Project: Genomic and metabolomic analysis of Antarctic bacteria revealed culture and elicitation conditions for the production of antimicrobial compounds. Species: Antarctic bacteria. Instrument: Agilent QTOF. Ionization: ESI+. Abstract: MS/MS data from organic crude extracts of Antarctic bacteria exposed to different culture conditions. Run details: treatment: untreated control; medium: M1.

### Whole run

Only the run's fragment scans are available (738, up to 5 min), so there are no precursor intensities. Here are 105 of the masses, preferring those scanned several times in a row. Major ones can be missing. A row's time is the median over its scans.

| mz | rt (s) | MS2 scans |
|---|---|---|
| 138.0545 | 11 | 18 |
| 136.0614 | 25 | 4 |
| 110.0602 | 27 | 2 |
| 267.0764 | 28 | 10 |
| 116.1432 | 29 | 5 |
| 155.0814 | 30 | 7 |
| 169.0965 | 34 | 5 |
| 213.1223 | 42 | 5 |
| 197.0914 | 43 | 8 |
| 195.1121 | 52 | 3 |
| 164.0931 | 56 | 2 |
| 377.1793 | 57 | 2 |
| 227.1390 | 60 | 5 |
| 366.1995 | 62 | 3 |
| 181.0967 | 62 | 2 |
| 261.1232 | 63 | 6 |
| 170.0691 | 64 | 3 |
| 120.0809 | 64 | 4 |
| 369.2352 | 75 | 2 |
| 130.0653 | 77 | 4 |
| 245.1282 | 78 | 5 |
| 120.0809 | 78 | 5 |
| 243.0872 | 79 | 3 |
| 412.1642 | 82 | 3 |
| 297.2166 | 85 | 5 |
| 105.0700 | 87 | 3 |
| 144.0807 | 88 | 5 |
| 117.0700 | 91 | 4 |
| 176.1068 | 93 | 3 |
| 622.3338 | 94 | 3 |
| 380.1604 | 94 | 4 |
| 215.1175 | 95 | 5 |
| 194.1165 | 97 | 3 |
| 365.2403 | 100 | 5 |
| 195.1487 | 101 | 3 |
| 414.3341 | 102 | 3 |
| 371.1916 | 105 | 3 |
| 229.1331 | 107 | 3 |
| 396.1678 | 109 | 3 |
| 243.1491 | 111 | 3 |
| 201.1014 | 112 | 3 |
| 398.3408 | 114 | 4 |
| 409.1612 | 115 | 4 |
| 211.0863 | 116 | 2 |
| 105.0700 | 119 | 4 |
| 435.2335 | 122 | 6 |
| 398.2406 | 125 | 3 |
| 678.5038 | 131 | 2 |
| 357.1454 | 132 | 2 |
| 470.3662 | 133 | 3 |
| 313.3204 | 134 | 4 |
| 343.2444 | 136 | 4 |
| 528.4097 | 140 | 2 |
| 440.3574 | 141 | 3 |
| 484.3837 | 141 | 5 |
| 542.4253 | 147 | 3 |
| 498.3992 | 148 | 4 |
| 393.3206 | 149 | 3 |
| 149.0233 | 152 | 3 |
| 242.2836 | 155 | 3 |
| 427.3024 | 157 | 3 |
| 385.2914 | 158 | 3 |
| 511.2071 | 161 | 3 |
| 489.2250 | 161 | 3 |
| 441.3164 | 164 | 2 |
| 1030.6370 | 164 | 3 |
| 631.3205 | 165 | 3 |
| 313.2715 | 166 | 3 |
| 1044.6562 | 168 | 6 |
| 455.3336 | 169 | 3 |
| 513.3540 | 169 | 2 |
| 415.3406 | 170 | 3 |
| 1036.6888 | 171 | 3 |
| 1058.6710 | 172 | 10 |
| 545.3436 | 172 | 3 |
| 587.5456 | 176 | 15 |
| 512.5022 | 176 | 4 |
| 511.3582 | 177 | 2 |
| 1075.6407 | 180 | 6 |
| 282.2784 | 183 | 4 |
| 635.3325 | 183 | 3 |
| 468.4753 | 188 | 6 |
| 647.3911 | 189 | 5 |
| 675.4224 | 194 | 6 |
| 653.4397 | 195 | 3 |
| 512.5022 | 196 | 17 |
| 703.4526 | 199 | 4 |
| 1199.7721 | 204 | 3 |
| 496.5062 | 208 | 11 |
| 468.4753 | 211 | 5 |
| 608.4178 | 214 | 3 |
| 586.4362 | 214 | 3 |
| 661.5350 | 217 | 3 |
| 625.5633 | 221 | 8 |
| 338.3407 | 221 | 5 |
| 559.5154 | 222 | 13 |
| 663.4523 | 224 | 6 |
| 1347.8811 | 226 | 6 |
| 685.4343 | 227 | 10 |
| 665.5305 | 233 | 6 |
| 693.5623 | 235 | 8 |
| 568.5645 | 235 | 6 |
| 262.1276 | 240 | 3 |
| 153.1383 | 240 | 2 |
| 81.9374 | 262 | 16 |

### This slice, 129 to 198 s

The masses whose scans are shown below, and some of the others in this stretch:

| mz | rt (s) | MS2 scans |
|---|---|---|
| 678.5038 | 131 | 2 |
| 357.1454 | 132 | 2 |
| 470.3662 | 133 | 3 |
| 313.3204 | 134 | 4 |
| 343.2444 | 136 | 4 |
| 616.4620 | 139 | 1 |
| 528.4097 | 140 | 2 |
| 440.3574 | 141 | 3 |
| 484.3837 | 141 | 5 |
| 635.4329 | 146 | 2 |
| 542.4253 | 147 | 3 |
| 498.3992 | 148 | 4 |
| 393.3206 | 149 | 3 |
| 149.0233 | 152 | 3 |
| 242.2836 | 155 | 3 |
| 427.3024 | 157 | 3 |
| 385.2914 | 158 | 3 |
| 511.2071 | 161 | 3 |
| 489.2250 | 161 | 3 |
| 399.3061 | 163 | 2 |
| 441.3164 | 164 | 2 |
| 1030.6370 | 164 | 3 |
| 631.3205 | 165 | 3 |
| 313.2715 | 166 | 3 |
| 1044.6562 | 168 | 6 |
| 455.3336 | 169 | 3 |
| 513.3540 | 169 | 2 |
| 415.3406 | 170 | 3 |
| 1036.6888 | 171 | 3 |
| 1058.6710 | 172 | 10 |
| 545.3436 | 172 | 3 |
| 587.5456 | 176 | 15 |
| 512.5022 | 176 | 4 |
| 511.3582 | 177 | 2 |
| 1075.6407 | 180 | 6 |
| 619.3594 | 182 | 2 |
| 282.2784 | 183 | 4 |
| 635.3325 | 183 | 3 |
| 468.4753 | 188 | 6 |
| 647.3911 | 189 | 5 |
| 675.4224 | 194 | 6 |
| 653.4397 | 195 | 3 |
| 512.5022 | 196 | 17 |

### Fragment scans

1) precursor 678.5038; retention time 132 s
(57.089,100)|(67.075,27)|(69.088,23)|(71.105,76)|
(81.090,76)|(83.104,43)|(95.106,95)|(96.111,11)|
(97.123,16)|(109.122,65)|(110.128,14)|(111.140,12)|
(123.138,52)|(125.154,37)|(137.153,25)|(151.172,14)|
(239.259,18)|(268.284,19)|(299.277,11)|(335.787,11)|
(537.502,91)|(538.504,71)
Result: The ion is C36H73NO8P+. A better scan would help confirm this. Much of the strong signal is not assigned to this ion.

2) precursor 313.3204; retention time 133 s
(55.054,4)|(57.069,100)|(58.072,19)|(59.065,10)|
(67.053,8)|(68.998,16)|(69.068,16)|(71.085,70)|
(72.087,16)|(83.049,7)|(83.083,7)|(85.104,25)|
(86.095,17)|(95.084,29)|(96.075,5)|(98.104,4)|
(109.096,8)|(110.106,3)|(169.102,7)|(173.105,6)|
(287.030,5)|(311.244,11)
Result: Likely formula C19H40N2O ([M+H]+, ion C19H41N2O+). (p = 0.93).
Chance of each structure for C19H40N2O [M+H]+:
- octadecylurea, CCCCCCCCCCCCCCCCCCNC(N)=O (0.20)
- N-[3-(dimethylamino)propyl]tetradecanamide, CCCCCCCCCCCCCC(=O)NCCCN(C)C (0.05)
- something else (0.75)
Assigned peaks:
- m/z 57.069 C4H9+
- m/z 67.053 C5H7+
- m/z 69.068 C5H9+
- m/z 71.085 C5H11+
- m/z 83.049 C5H7O+
- m/z 86.095 C5H12N+
- m/z 95.084 C7H11+

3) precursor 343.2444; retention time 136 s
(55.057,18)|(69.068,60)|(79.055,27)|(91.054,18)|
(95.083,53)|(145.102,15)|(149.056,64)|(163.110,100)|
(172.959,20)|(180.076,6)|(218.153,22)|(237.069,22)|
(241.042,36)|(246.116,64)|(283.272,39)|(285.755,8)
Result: Likely formula C17H36O5 ([M+Na]+, ion C17H36NaO5+). (p = 0.92). Likely class: Organooxygen compounds. Another ion of the same compound would help confirm this.
Assigned peaks:
- m/z 69.068 C5H9+
- m/z 79.055 C6H7+
- m/z 91.054 C7H7+
- m/z 145.102 C11H13+

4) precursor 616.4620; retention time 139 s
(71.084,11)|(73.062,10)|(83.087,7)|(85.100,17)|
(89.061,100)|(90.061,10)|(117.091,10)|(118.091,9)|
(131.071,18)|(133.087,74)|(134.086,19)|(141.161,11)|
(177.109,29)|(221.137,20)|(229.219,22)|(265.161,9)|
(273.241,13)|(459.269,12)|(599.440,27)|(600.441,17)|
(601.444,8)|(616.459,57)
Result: Likely formula C30H62O11 ([M+NH4]+, ion C30H66NO11+). (p = 0.94). Likely class: Organooxygen compounds.
Chance of each structure for C30H62O11 [M+NH4]+:
- CCCCCCCCCCOCCOCCOCCOCCOCCOCCOCCOCCOCCOCCO (0.46)
- something else (0.54)
Assigned peaks:
- m/z 71.084 C5H11+
- m/z 85.100 C6H13+
- m/z 89.061 C4H9O2+
- m/z 117.091 C6H13O2+
- m/z 131.071 C6H11O3+
- m/z 133.087 C6H13O3+
- m/z 221.137 C10H21O5+
- m/z 265.161 C12H25O6+
- m/z 273.241 C16H33O3+
- m/z 599.440 C30H63O11+
- m/z 616.459 precursor

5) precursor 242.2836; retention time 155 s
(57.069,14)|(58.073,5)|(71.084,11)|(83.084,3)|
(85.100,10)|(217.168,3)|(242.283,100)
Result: The ion is C16H36N+. (p = 1.00). Likely class: Organonitrogen compounds.
Assigned peaks:
- m/z 57.069 C4H9+
- m/z 71.084 C5H11+
- m/z 83.084 C6H11+
- m/z 85.100 C6H13+
- m/z 242.283 precursor

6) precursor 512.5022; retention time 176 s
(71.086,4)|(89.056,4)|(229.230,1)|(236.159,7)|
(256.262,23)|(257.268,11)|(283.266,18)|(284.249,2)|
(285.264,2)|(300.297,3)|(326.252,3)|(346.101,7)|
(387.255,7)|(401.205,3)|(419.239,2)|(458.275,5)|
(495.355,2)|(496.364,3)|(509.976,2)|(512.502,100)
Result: Tentative composition C32H66NO3+.

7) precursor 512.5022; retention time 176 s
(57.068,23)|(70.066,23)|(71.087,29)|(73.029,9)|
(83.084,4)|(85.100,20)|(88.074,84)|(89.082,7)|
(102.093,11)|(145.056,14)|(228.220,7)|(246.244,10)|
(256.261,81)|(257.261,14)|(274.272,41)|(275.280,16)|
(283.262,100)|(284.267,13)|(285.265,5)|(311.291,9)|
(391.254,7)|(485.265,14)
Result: The ion is C32H66NO3+. (p = 0.99).
Assigned peaks:
- m/z 57.068 C4H9+
- m/z 70.066 C4H8N+
- m/z 73.029 C3H5O2+
- m/z 85.100 C6H13+
- m/z 88.074 C4H10NO+
- m/z 102.093 C5H12NO+
- m/z 246.244 C14H32NO2+
- m/z 256.261 C16H34NO+
- m/z 274.272 C16H36NO2+
- m/z 283.262 C18H35O2+
- m/z 311.291 C20H39O2+

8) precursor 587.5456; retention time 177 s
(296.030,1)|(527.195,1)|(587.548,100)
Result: Tentative composition C36H72N2NaO2+. Another ion of the same compound would help confirm this.

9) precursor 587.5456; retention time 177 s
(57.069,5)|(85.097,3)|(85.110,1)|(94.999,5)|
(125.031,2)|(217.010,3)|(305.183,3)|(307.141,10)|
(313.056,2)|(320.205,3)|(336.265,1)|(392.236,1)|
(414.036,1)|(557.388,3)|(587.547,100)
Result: Tentative composition C36H72N2NaO2+. Another ion of the same compound would help confirm this.

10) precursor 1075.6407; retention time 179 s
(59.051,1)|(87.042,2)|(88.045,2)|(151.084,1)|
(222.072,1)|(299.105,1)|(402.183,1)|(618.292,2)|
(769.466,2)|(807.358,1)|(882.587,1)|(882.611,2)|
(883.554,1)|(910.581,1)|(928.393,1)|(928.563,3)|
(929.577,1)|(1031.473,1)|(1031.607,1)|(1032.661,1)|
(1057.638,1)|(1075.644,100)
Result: Neutral losses: H2O to 1057.638, C6H10O4 to 929.577.

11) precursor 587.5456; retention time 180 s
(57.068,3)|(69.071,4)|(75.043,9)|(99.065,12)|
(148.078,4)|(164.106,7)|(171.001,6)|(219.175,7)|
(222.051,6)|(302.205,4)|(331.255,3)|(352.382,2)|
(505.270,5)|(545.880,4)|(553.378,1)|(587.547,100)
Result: Tentative composition C36H72N2NaO2+. Another ion of the same compound would help confirm this.

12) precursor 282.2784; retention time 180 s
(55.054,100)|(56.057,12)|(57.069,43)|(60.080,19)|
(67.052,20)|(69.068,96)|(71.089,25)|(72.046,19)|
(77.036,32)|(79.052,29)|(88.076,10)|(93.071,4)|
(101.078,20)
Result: Likely formula C18H35NO ([M+H]+, ion C18H36NO+). (p = 0.89). Likely class: Fatty Acyls.
Assigned peaks:
- m/z 55.054 C4H7+
- m/z 57.069 C4H9+
- m/z 60.080 C3H10N+
- m/z 69.068 C5H9+
- m/z 72.046 C3H6NO+
- m/z 88.076 C4H10NO+

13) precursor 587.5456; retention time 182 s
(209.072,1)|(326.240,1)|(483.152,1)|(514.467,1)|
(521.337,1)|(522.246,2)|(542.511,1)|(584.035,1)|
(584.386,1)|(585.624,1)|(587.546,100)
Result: The ion is C36H72N2NaO2+. Another ion of the same compound would help confirm this.

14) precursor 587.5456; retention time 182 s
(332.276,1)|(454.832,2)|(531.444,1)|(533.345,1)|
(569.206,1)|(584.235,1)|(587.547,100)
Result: The ion is C36H72N2NaO2+. Another ion of the same compound would help confirm this.

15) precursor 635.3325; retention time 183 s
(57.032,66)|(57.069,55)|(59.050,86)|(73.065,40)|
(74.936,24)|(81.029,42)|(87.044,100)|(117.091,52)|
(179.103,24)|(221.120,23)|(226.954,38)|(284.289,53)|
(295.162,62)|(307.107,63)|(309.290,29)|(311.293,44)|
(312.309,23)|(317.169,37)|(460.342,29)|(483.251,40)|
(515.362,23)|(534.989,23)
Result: Small ions: 87.044 C4H7O2+, 59.050 C3H7O+, 57.069 C4H9+, 57.032 C3H5O+.

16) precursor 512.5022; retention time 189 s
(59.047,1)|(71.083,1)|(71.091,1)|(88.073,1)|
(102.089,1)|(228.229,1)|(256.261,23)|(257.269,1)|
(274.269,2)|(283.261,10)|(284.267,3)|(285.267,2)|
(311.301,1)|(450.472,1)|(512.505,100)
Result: The ion is C32H66NO3+. (p = 0.99).
Assigned peaks:
- m/z 256.261 C16H34NO+
- m/z 283.261 C18H35O2+
- m/z 512.505 precursor

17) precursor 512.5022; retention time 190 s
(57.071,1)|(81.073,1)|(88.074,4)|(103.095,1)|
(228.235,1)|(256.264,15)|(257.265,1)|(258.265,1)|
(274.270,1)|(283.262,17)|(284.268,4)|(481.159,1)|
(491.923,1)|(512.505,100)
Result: The ion is C32H66NO3+. (p = 0.99).
Assigned peaks:
- m/z 88.074 C4H10NO+
- m/z 256.264 C16H34NO+
- m/z 283.262 C18H35O2+
- m/z 512.505 precursor

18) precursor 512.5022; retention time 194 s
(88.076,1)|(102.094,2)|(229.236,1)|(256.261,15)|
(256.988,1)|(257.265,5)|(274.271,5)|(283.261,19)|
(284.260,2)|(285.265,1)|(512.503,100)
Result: The ion is C32H66NO3+. (p = 0.94). Likely class: Fatty Acyls.
Assigned peaks:
- m/z 256.261 C16H34NO+
- m/z 274.271 C16H36NO2+
- m/z 283.261 C18H35O2+
- m/z 284.260 C17H34NO2+
- m/z 512.503 precursor

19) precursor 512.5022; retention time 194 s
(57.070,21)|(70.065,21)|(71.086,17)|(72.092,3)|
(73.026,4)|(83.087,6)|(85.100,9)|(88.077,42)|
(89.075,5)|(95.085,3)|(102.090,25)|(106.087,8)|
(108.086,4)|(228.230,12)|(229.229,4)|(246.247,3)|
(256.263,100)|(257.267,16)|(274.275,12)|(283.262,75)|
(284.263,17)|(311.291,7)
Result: The ion is C32H66NO3+. (p = 0.99).
Assigned peaks:
- m/z 57.070 C4H9+
- m/z 70.065 C4H8N+
- m/z 71.086 C5H11+
- m/z 85.100 C6H13+
- m/z 88.077 C4H10NO+
- m/z 102.090 C5H12NO+
- m/z 106.087 C4H12NO2+
- m/z 228.230 C14H30NO+
- m/z 256.263 C16H34NO+
- m/z 274.275 C16H36NO2+
- m/z 283.262 C18H35O2+
- m/z 311.291 C20H39O2+

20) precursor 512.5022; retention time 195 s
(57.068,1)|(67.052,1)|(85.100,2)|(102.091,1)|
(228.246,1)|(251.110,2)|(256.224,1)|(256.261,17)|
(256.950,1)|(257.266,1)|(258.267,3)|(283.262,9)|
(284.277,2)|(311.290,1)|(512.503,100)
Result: The ion is C32H66NO3+. (p = 0.99).
Chance of each structure for C32H65NO3 [M+H]+:
- 2-[dodecyl(2-hydroxyethyl)amino]ethyl hexadecanoate, CCCCCCCCCCCCCCCC(=O)OCCN(CCO)CCCCCCCCCCCC (0.11)
- something else (0.89)
Assigned peaks:
- m/z 57.068 C4H9+
- m/z 85.100 C6H13+
- m/z 102.091 C5H12NO+
- m/z 256.224 C15H30NO2+
- m/z 256.261 C16H34NO+
- m/z 283.262 C18H35O2+
- m/z 311.290 C20H39O2+
- m/z 512.503 precursor

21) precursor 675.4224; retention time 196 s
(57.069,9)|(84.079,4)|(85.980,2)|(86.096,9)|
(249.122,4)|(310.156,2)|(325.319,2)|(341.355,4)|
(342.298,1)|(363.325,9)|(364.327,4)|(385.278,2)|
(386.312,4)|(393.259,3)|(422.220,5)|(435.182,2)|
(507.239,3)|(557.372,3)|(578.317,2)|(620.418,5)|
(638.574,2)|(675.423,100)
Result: Small ions: 86.096 C5H12N+, 84.079 C5H10N+, 57.069 C4H9+.

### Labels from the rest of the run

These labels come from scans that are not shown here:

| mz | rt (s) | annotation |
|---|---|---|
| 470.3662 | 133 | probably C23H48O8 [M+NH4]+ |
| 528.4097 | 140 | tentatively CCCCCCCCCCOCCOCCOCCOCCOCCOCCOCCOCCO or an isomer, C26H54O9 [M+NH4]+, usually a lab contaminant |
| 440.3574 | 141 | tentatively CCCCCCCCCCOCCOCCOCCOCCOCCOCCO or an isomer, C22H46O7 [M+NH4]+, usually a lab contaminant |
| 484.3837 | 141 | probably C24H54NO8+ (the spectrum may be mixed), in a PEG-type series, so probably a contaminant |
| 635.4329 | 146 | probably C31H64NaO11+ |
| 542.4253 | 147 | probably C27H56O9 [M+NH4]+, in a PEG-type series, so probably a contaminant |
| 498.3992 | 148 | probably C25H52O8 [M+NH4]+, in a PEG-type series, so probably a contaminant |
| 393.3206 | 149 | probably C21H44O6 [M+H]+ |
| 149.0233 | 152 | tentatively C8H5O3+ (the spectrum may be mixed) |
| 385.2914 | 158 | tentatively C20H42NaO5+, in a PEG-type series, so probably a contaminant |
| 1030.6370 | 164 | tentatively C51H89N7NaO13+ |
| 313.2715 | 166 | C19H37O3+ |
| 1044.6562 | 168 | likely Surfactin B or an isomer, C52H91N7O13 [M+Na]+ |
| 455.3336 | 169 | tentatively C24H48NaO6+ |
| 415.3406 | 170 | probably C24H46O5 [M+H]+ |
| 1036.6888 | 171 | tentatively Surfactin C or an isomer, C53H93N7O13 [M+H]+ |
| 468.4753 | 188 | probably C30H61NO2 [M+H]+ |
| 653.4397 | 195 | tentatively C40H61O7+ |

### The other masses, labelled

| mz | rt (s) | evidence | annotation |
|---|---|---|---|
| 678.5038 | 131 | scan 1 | probably C36H73NO8P+ (the spectrum may be mixed) |
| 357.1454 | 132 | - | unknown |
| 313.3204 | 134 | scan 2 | probably C19H40N2O [M+H]+ |
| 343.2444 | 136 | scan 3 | probably C17H36O5 [M+Na]+ |
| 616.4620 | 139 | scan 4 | probably C30H62O11 [M+NH4]+, in a PEG-type series, so probably a contaminant |
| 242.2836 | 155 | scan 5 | C16H36N+ |
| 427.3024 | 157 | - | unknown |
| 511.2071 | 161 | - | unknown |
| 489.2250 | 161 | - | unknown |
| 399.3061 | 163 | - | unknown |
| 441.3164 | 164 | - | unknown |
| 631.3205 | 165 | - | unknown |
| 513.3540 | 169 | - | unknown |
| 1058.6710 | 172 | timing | probably [M+Na]+ of the molecule that gives 1036.6888 (tentatively Surfactin C or an isomer) |
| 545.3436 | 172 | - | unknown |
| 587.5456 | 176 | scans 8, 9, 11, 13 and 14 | tentatively C36H72N2NaO2+ |
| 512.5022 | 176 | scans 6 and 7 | tentatively C32H66NO3+ |
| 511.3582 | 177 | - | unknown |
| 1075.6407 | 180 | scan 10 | unknown |
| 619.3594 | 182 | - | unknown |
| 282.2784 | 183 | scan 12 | probably C18H35NO [M+H]+ |
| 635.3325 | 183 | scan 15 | unknown |
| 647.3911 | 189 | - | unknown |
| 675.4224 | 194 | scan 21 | unknown |
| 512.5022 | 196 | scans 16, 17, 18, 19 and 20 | C32H66NO3+ |

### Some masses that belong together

- At 171 s, 2 masses probably come from one molecule, tentatively Surfactin C or an isomer (C53H93N7O13): 1036.6888 [M+H]+ and 1058.6710 [M+Na]+.